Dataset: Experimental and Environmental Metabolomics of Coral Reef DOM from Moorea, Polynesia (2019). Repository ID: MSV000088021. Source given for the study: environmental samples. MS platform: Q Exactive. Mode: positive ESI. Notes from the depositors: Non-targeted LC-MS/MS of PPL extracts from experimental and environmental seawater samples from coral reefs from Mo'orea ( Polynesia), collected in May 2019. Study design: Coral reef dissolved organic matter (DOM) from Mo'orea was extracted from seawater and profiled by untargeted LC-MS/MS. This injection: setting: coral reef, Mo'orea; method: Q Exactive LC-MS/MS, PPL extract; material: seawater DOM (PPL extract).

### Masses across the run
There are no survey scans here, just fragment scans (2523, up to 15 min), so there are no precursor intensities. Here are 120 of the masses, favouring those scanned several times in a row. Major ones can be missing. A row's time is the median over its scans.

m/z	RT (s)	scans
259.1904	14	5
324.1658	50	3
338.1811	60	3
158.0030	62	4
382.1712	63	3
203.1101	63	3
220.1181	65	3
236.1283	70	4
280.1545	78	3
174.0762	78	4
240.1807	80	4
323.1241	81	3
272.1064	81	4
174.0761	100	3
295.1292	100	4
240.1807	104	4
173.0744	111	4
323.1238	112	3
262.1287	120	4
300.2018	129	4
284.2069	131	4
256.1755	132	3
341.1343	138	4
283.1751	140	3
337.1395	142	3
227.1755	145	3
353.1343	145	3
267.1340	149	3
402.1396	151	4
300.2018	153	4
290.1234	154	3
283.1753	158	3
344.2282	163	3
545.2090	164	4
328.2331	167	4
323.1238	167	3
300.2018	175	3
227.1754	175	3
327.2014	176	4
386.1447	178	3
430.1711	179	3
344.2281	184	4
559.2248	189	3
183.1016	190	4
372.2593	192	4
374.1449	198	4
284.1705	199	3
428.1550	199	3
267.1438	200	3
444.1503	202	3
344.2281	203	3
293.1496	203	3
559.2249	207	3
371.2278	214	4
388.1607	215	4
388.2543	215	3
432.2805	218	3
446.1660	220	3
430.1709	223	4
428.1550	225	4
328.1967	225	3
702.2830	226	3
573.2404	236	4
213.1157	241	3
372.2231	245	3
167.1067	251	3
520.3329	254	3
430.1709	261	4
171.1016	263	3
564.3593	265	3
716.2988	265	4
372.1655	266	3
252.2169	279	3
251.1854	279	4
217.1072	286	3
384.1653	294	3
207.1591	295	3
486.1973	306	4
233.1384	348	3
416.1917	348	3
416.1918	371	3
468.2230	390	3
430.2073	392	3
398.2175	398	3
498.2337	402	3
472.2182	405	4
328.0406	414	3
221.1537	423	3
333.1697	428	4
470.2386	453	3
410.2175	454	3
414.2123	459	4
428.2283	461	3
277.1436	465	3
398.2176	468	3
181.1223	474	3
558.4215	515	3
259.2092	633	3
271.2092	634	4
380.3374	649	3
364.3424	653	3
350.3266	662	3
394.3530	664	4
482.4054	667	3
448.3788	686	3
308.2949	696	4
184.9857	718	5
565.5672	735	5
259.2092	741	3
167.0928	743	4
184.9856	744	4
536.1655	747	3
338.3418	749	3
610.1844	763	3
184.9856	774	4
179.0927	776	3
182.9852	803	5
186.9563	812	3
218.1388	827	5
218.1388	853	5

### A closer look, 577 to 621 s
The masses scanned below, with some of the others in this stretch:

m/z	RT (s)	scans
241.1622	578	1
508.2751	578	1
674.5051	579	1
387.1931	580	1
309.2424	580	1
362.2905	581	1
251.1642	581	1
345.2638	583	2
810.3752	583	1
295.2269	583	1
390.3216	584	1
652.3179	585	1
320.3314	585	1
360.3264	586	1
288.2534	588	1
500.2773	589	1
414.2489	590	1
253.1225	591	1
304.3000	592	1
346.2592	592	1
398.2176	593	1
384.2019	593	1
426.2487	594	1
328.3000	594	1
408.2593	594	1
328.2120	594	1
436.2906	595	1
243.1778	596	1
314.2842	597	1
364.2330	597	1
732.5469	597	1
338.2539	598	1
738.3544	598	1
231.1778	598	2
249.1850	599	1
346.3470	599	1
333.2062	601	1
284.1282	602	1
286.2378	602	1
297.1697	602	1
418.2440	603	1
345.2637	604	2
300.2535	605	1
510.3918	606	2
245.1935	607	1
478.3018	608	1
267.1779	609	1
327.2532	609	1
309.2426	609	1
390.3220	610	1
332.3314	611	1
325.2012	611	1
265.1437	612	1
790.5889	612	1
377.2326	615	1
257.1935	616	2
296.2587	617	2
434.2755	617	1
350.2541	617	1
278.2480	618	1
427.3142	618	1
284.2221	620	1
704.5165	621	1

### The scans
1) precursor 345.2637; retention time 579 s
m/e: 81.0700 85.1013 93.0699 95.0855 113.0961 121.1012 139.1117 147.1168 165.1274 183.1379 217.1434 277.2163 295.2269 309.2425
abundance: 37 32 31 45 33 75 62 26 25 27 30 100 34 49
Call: Tentatively the lipid FA 18:1;O3 methyl ester (C19H36O5, [M+H]+). (p = 0.54).
Peaks:
309.2425 C19H33O3+
295.2269 C18H31O3+
277.2163 C18H29O2+
217.1434 C11H21O4+
183.1379 C11H19O2+
165.1274 C11H17O+
147.1168 C11H15+
139.1117 C9H15O+
121.1012 C9H13+
113.0961 C7H13O+
95.0855 C7H11+
93.0699 C7H9+
85.1013 C6H13+
81.0700 C6H9+

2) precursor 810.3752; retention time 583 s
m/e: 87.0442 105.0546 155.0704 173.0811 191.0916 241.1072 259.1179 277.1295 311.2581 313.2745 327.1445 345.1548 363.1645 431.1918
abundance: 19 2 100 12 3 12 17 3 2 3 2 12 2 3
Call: [M+NH4]+ of C36H56O19, probably CC(O)CC(=O)OC(C)CC(=O)OC(C)CC(=O)OC(C)CC(=O)OC(C)CC(=O)OC(C)CC(=O)OC(C)CC(=O)OC(C)CC(=O)OC(C)CC(=O)O. (p = 0.75). Class: Carboxylic acids and derivatives.
Peaks:
345.1548 C16H25O8+
259.1179 C12H19O6+
241.1072 C12H17O5+
173.0811 C8H13O4+
155.0704 C8H11O3+
87.0442 C4H7O2+
Candidates for C36H56O19 [M+NH4]+, with the chance of each:
0.75 CC(O)CC(=O)OC(C)CC(=O)OC(C)CC(=O)OC(C)CC(=O)OC(C)CC(=O)OC(C)CC(=O)OC(C)CC(=O)OC(C)CC(=O)OC(C)CC(=O)O
0.25 not listed

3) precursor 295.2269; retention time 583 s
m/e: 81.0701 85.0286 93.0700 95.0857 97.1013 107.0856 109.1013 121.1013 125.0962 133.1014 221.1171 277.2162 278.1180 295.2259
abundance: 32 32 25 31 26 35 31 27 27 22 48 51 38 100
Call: Composition C18H31O3+; not identified further. (p = 1.00).
Peaks:
295.2259 C18H31O3+ precursor
277.2162 C18H29O2+
133.1014 C10H13+
125.0962 C8H13O+
121.1013 C9H13+
109.1013 C8H13+
107.0856 C8H11+
97.1013 C7H13+
95.0857 C7H11+
93.0700 C7H9+
85.0286 C4H5O2+
81.0701 C6H9+

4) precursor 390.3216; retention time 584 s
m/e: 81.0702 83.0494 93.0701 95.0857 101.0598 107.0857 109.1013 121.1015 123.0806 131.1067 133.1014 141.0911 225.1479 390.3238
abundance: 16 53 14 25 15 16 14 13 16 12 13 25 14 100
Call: Best ion formula, uncertain: C21H44NO5+. A better scan would help confirm this. (p = 0.74).
Peaks:
390.3238 C21H44NO5+ precursor
141.0911 C8H13O2+
133.1014 C10H13+
131.1067 C7H15O2+
123.0806 C8H11O+
121.1015 C9H13+
109.1013 C8H13+
107.0857 C8H11+
101.0598 C5H9O2+
95.0857 C7H11+
93.0701 C7H9+
83.0494 C5H7O+
81.0702 C6H9+

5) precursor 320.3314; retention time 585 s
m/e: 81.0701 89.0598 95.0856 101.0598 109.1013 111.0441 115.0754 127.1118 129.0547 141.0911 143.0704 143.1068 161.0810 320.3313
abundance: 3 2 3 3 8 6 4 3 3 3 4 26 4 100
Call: Fragments with one fitting formula: 115.0754 C6H11O2+, 111.0441 C6H7O2+, 109.1013 C8H13+, 101.0598 C5H9O2+, 95.0856 C7H11+, 89.0598 C4H9O2+, 81.0701 C6H9+.

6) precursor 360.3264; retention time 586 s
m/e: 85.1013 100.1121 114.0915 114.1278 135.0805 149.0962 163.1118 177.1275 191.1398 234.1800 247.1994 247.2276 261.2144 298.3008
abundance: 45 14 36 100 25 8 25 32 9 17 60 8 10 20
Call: Likely formula C24H41NO ([M+H]+, ion C24H42NO+). (p = 0.71).
Peaks:
177.1275 C12H17O+
163.1118 C11H15O+
149.0962 C10H13O+
135.0805 C9H11O+
114.1278 C7H16N+
114.0915 C6H12NO+
100.1121 C6H14N+
85.1013 C6H13+

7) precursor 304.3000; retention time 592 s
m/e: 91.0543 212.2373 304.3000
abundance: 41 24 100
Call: Benzododecinium, CCCCCCCCCCCC[N+](C)(C)Cc1ccccc1 or a close isomer (C21H38N, [M]+). (p = 0.97).
Peaks:
304.3000 C21H38N+ precursor
212.2373 C14H30N+
91.0543 C7H7+

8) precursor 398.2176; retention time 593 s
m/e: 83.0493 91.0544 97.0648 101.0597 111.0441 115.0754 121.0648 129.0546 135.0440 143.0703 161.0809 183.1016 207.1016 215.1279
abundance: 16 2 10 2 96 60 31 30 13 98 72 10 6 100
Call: Best ion formula, uncertain: C20H32NO7+. (p = 0.78).
Peaks:
215.1279 C11H19O4+
207.1016 C12H15O3+
183.1016 C10H15O3+
161.0809 C7H13O4+
143.0703 C7H11O3+
135.0440 C8H7O2+
129.0546 C6H9O3+
121.0648 C8H9O+
115.0754 C6H11O2+
111.0441 C6H7O2+
97.0648 C6H9O+
83.0493 C5H7O+

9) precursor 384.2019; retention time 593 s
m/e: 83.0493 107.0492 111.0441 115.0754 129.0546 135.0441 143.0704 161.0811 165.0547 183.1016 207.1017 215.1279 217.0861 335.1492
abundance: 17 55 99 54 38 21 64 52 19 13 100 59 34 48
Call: Best ion formula, uncertain: C19H30NO7+. (p = 0.80).
Peaks:
335.1492 C18H23O6+
215.1279 C11H19O4+
207.1017 C12H15O3+
183.1016 C10H15O3+
165.0547 C9H9O3+
161.0811 C7H13O4+
143.0704 C7H11O3+
135.0441 C8H7O2+
129.0546 C6H9O3+
115.0754 C6H11O2+
111.0441 C6H7O2+
107.0492 C7H7O+
83.0493 C5H7O+

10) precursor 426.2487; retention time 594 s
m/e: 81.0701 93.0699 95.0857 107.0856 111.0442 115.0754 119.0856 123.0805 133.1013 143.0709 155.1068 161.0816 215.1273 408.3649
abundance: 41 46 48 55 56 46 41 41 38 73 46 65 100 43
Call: Best ion formula, uncertain: C22H36NO7+. (p = 0.80).
Peaks:
215.1273 C11H19O4+
161.0816 C7H13O4+
155.1068 C9H15O2+
143.0709 C7H11O3+
133.1013 C10H13+
123.0805 C8H11O+
119.0856 C9H11+
115.0754 C6H11O2+
111.0442 C6H7O2+
107.0856 C8H11+
95.0857 C7H11+
93.0699 C7H9+
81.0701 C6H9+

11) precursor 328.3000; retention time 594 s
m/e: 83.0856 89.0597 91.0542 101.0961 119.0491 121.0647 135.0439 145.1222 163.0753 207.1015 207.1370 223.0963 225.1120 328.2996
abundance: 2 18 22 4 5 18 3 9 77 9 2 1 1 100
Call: Fragments with one fitting formula: 121.0647 C8H9O+, 91.0542 C7H7+, 89.0597 C4H9O2+. Possible markers: 91.0542 (benzyl or tropylium), 89.0597 (polyethylene glycol unit).

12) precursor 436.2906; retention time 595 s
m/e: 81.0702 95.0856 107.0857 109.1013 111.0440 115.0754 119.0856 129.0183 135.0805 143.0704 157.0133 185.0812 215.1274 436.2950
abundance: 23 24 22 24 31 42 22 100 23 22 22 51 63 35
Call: Best ion formula, uncertain: C21H42NO8+. Another ion of the same compound would help confirm this. (p = 0.61).
Peaks:
436.2950 C21H42NO8+ precursor
215.1274 C11H19O4+
185.0812 C9H13O4+
157.0133 C6H5O5+
143.0704 C7H11O3+
135.0805 C9H11O+
129.0183 C5H5O4+
119.0856 C9H11+
115.0754 C6H11O2+
111.0440 C6H7O2+
109.1013 C8H13+
107.0857 C8H11+
95.0856 C7H11+
81.0702 C6H9+

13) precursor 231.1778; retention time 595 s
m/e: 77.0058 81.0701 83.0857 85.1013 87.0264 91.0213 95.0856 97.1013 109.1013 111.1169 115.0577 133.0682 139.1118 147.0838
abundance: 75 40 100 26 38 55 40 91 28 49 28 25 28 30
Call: Ranked ion formulas (unconfirmed): C13H27OS+ 0.79. Top candidate: [M+H]+ of C13H26OS. Under C13H27OS+: peaks explained: 147.0838 C7H15OS+, 139.1118 C9H15O+, 133.0682 C6H13OS+, 115.0577 C6H11S+, 111.1169 C8H15+, 109.1013 C8H13+, 97.1013 C7H13+, 95.0856 C7H11+, 91.0213 C3H7OS+, 87.0264 C4H7S+, 85.1013 C6H13+, 83.0857 C6H11+, 81.0701 C6H9+, 77.0058 C2H5OS+.

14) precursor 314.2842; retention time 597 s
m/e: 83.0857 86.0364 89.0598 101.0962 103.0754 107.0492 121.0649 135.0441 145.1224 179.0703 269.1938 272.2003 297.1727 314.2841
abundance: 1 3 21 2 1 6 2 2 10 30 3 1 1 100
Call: Fragments with one fitting formula: 107.0492 C7H7O+, 101.0962 C6H13O+, 89.0598 C4H9O2+. Possible markers: 89.0598 (polyethylene glycol unit).

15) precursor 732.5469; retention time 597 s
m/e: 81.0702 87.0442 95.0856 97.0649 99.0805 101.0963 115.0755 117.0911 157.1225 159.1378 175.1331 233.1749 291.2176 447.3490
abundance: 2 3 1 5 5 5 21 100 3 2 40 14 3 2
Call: [M+NH4]+ of C36H74O13, probably PPG (12), CC(O)COC(C)COC(C)COC(C)COC(C)COC(C)COC(C)COC(C)COC(C)COC(C)COC(C)COC(C)CO. (p = 0.89).
Peaks:
233.1749 C12H25O4+
175.1331 C9H19O3+
117.0911 C6H13O2+
115.0755 C6H11O2+
101.0963 C6H13O+
99.0805 C6H11O+
97.0649 C6H9O+
Candidates for C36H74O13 [M+NH4]+, with the chance of each:
0.89 PPG (12), CC(O)COC(C)COC(C)COC(C)COC(C)COC(C)COC(C)COC(C)COC(C)COC(C)COC(C)COC(C)CO
0.11 not listed

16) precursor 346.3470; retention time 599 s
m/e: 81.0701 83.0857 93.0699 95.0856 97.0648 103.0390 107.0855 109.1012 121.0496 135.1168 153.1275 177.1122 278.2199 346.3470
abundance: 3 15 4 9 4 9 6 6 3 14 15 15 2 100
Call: Fragments with one fitting formula: 135.1168 C10H15+, 121.0496 C4H9O4+, 109.1012 C8H13+, 107.0855 C8H11+, 103.0390 C4H7O3+, 97.0648 C6H9O+, 95.0856 C7H11+, 93.0699 C7H9+, 83.0857 C6H11+, 81.0701 C6H9+.

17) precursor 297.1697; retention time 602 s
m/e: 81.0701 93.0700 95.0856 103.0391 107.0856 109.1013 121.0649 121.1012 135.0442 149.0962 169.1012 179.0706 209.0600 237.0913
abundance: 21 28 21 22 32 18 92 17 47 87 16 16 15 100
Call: Best ion formula, uncertain: C16H25O5+. (p = 0.82).
Peaks:
179.0706 C10H11O3+
169.1012 C13H13+
149.0962 C10H13O+
135.0442 C8H7O2+
121.1012 C9H13+
121.0649 C8H9O+
109.1013 C8H13+
107.0856 C8H11+
103.0391 C4H7O3+
95.0856 C7H11+
93.0700 C7H9+
81.0701 C6H9+

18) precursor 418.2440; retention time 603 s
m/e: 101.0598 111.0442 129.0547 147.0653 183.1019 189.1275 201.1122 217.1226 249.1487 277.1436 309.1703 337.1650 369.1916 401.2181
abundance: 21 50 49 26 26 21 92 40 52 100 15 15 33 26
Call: Composition C20H36NO8+; not identified further. (p = 0.98).
Peaks:
401.2181 C20H33O8+
369.1916 C19H29O7+
337.1650 C18H25O6+
309.1703 C17H25O5+
217.1226 C14H17O2+
201.1122 C10H17O4+
189.1275 C13H17O+
183.1019 C10H15O3+
147.0653 C6H11O4+
129.0547 C6H9O3+
111.0442 C6H7O2+
101.0598 C5H9O2+

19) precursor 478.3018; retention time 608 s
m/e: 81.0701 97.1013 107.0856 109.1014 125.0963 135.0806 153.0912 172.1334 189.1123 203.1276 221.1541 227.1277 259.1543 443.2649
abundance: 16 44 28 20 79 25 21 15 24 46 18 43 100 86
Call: Best ion formula, uncertain: C23H44NO9+.
Peaks:
443.2649 C23H39O8+
259.1543 C13H23O5+
227.1277 C12H19O4+
221.1541 C14H21O2+
203.1276 C10H19O4+
189.1123 C9H17O4+
172.1334 C9H18NO2+
153.0912 C9H13O2+
135.0806 C9H11O+
125.0963 C8H13O+
109.1014 C8H13+
107.0856 C8H11+
97.1013 C7H13+
81.0701 C6H9+

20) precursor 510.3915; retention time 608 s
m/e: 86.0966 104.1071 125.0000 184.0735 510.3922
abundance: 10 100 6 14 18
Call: Probably LPC O-18:0, C26H56NO6P, as [M+H]+. (p = 0.76).
Peaks:
510.3922 C26H57NO6P+ precursor
184.0735 C5H15NO4P+
125.0000 C2H6O4P+
104.1071 C5H14NO+
86.0966 C5H12N+

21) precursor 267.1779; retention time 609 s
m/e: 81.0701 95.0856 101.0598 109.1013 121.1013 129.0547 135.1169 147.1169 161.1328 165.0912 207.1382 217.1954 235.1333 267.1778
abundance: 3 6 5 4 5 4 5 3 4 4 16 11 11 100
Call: Best ion formula, uncertain: C16H27OS+. A better scan would help confirm this. (p = 0.81).
Peaks:
267.1778 C16H27OS+ precursor
217.1954 C16H25+
161.1328 C12H17+
147.1169 C11H15+
135.1169 C10H15+
121.1013 C9H13+
109.1013 C8H13+
95.0856 C7H11+
81.0701 C6H9+

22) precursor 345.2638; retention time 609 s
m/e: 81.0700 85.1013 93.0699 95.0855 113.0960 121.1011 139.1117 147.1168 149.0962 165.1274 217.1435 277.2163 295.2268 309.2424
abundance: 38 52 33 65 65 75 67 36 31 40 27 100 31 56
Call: Tentatively the lipid FA 18:1;O3 methyl ester (C19H36O5, [M+H]+). (p = 0.54).
Peaks:
309.2424 C19H33O3+
295.2268 C18H31O3+
277.2163 C18H29O2+
217.1435 C11H21O4+
165.1274 C11H17O+
149.0962 C10H13O+
147.1168 C11H15+
139.1117 C9H15O+
121.1011 C9H13+
113.0960 C7H13O+
95.0855 C7H11+
93.0699 C7H9+
85.1013 C6H13+
81.0700 C6H9+

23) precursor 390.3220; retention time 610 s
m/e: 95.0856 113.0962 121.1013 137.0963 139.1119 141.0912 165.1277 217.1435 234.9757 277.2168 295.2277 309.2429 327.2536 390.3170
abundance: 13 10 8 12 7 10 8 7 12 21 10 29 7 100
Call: Ranked ion formulas (unconfirmed): C21H44NO5+ 0.71. Under C21H44NO5+: peaks explained: 327.2536 C19H35O4+, 309.2429 C19H33O3+, 295.2277 C18H31O3+, 277.2168 C18H29O2+, 217.1435 C11H21O4+, 165.1277 C11H17O+, 141.0912 C8H13O2+, 139.1119 C9H15O+, 137.0963 C9H13O+, 121.1013 C9H13+, 113.0962 C7H13O+, 95.0856 C7H11+.

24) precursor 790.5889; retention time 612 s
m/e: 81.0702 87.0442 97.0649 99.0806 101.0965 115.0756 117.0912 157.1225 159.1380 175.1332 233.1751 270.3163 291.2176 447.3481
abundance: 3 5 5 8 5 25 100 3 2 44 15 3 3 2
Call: [M+NH4]+ of C39H80O14, probably CC(O)COC(C)COC(C)COC(C)COC(C)COC(C)COC(C)COC(C)COC(C)COC(C)COC(C)COC(C)COC(C)CO. (p = 0.76). Class: Organooxygen compounds.
Peaks:
233.1751 C12H25O4+
175.1332 C9H19O3+
117.0912 C6H13O2+
115.0756 C6H11O2+
101.0965 C6H13O+
99.0806 C6H11O+
97.0649 C6H9O+
87.0442 C4H7O2+
Candidates for C39H80O14 [M+NH4]+, with the chance of each:
0.76 CC(O)COC(C)COC(C)COC(C)COC(C)COC(C)COC(C)COC(C)COC(C)COC(C)COC(C)COC(C)COC(C)CO
0.24 not listed

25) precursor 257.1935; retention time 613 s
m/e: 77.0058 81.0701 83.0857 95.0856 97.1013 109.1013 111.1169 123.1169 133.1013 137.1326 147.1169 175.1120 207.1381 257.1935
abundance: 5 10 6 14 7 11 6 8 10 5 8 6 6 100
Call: Likely formula C15H28OS ([M+H]+, ion C15H29OS+). (p = 0.87).
Peaks:
257.1935 C15H29OS+ precursor
137.1326 C10H17+
133.1013 C10H13+
123.1169 C9H15+
111.1169 C8H15+
109.1013 C8H13+
97.1013 C7H13+
95.0856 C7H11+
83.0857 C6H11+
81.0701 C6H9+
77.0058 C2H5OS+

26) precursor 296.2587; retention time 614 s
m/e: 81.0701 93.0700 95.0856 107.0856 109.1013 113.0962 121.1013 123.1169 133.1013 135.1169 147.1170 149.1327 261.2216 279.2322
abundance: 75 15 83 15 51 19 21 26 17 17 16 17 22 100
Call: Composition C18H34NO2+; not identified further. (p = 1.00).
Peaks:
279.2322 C18H31O2+
261.2216 C18H29O+
149.1327 C11H17+
147.1170 C11H15+
135.1169 C10H15+
133.1013 C10H13+
123.1169 C9H15+
121.1013 C9H13+
113.0962 C7H13O+
109.1013 C8H13+
107.0856 C8H11+
95.0856 C7H11+
93.0700 C7H9+
81.0701 C6H9+

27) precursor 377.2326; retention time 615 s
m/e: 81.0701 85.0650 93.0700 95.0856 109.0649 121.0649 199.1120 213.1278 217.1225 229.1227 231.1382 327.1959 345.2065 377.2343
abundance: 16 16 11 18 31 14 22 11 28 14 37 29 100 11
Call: Composition C22H33O5+; not identified further. (p = 1.00).
Peaks:
377.2343 C22H33O5+ precursor
345.2065 C21H29O4+
327.1959 C21H27O3+
231.1382 C15H19O2+
229.1227 C15H17O2+
217.1225 C14H17O2+
213.1278 C15H17O+
199.1120 C14H15O+
121.0649 C8H9O+
109.0649 C7H9O+
95.0856 C7H11+
93.0700 C7H9+
85.0650 C5H9O+
81.0701 C6H9+

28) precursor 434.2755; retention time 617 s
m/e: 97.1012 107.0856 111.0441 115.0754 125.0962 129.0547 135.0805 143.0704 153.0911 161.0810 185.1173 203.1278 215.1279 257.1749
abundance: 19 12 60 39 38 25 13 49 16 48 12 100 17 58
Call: Likely formula C21H36O8 ([M+NH4]+, ion C21H40NO8+). (p = 1.00).
Peaks:
257.1749 C14H25O4+
215.1279 C11H19O4+
203.1278 C10H19O4+
185.1173 C10H17O3+
161.0810 C7H13O4+
153.0911 C9H13O2+
143.0704 C7H11O3+
135.0805 C9H11O+
129.0547 C6H9O3+
125.0962 C8H13O+
115.0754 C6H11O2+
111.0441 C6H7O2+
107.0856 C8H11+
97.1012 C7H13+

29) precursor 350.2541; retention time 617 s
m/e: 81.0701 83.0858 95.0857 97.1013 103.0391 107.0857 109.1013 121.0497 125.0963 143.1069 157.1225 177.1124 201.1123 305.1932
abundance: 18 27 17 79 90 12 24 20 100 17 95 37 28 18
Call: Likely formula C17H32O6 ([M+NH4]+, ion C17H36NO6+). (p = 0.95).
Peaks:
177.1124 C8H17O4+
157.1225 C9H17O2+
143.1069 C8H15O2+
125.0963 C8H13O+
121.0497 C4H9O4+
109.1013 C8H13+
107.0857 C8H11+
103.0391 C4H7O3+
97.1013 C7H13+
95.0857 C7H11+
83.0858 C6H11+
81.0701 C6H9+

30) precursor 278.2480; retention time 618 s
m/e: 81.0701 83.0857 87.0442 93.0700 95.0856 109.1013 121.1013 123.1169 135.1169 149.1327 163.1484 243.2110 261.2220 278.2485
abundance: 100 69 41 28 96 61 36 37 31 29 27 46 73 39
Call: Composition C18H32NO+; not identified further. (p = 0.96).
Peaks:
278.2485 C18H32NO+ precursor
261.2220 C18H29O+
243.2110 C18H27+
163.1484 C12H19+
149.1327 C11H17+
135.1169 C10H15+
123.1169 C9H15+
121.1013 C9H13+
109.1013 C8H13+
95.0856 C7H11+
93.0700 C7H9+
83.0857 C6H11+
81.0701 C6H9+

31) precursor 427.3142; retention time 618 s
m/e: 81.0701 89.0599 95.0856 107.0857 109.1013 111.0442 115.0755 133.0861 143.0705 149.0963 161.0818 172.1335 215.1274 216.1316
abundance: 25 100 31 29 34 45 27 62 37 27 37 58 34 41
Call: Fragments with one fitting formula: 172.1335 C9H18NO2+, 161.0818 C8H9N4+, 149.0963 C10H13O+, 143.0705 C7H11O3+, 133.0861 C6H13O3+, 115.0755 C6H11O2+, 111.0442 C6H7O2+, 109.1013 C8H13+, 107.0857 C8H11+, 95.0856 C7H11+, 89.0599 C4H9O2+, 81.0701 C6H9+. Possible markers: 133.0861 (polyethylene glycol unit), 89.0599 (polyethylene glycol unit).

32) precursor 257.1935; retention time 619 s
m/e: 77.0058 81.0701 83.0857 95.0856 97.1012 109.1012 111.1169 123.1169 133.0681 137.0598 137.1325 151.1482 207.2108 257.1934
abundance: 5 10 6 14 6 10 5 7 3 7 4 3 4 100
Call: Likely formula C15H28OS ([M+H]+, ion C15H29OS+). (p = 0.90).
Peaks:
257.1934 C15H29OS+ precursor
207.2108 C15H27+
151.1482 C11H19+
137.1325 C10H17+
133.0681 C6H13OS+
123.1169 C9H15+
111.1169 C8H15+
109.1012 C8H13+
97.1012 C7H13+
95.0856 C7H11+
83.0857 C6H11+
81.0701 C6H9+
77.0058 C2H5OS+

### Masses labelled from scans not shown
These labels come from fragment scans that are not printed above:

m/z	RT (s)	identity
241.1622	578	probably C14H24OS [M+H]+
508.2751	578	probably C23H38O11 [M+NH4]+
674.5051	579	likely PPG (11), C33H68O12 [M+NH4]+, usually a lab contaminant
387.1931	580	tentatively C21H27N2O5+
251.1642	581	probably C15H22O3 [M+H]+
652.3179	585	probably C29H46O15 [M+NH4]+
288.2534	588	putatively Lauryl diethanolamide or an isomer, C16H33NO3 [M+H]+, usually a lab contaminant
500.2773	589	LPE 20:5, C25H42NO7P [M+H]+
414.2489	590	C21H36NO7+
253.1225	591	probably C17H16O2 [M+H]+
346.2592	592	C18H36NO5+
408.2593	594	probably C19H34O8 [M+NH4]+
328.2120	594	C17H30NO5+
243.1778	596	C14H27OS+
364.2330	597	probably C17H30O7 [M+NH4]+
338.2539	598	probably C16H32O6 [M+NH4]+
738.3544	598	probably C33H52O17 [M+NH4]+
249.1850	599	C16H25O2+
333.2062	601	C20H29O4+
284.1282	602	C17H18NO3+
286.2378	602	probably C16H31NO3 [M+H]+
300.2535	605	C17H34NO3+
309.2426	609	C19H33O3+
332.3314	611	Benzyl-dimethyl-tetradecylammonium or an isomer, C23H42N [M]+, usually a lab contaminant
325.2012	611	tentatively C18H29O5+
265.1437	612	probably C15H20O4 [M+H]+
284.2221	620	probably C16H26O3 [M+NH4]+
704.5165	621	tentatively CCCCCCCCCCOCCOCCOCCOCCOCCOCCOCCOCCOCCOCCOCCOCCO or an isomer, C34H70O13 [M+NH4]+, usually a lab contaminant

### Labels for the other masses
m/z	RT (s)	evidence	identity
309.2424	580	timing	probably [M+H-2H2O]+ of the molecule that gives 345.2638 (tentatively FA 18:1;O3 methyl ester)
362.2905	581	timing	probably [M+NH4]+ of the molecule that gives 345.2638 (tentatively FA 18:1;O3 methyl ester)
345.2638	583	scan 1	tentatively FA 18:1;O3 methyl ester, C19H36O5 [M+H]+
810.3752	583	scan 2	likely CC(O)CC(=O)OC(C)CC(=O)OC(C)CC(=O)OC(C)CC(=O)OC(C)CC(=O)OC(C)CC(=O)OC(C)CC(=O)OC(C)CC(=O)OC(C)CC(=O)O, C36H56O19 [M+NH4]+, usually a lab contaminant
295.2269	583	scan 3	C18H31O3+
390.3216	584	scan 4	tentatively C21H44NO5+
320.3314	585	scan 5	no label
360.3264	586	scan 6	probably C24H41NO [M+H]+
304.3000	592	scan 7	Benzododecinium or an isomer, C21H38N [M]+, usually a lab contaminant
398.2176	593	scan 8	tentatively C20H32NO7+
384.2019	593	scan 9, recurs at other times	tentatively C19H30NO7+ (perhaps background, or a peak's tail)
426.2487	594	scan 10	tentatively C22H36NO7+
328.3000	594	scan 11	no label
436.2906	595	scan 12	tentatively C21H42NO8+
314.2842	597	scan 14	no label
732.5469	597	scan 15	likely PPG (12), C36H74O13 [M+NH4]+, usually a lab contaminant
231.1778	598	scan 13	no label
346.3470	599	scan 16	no label
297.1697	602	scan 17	tentatively C16H25O5+
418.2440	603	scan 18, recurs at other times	C20H36NO8+ (perhaps background, or a peak's tail)
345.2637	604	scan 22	tentatively FA 18:1;O3 methyl ester, C19H36O5 [M+H]+
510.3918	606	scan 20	likely LPC O-18:0, C26H56NO6P [M+H]+
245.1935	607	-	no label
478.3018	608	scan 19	tentatively C23H44NO9+
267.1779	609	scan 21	tentatively C16H27OS+
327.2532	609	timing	probably [M+H-H2O]+ of the molecule that gives 345.2637 (tentatively FA 18:1;O3 methyl ester)
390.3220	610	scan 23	no label
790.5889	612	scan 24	likely CC(O)COC(C)COC(C)COC(C)COC(C)COC(C)COC(C)COC(C)COC(C)COC(C)COC(C)COC(C)COC(C)CO, C39H80O14 [M+NH4]+, usually a lab contaminant
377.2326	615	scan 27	C22H33O5+
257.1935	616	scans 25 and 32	probably C15H28OS [M+H]+
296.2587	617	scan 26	C18H34NO2+
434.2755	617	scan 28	probably C21H36O8 [M+NH4]+
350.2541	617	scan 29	probably C17H32O6 [M+NH4]+
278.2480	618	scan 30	C18H32NO+
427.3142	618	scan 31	no label

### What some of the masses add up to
- At 583 s, 3 masses probably come from one molecule, tentatively FA 18:1;O3 methyl ester (C19H36O5): 345.2638 [M+H]+, 362.2905 [M+NH4]+ and 309.2424 [M+H-2H2O]+.
- At 604 s, 2 masses probably come from one molecule, tentatively FA 18:1;O3 methyl ester (C19H36O5): 345.2637 [M+H]+ and 327.2532 [M+H-H2O]+.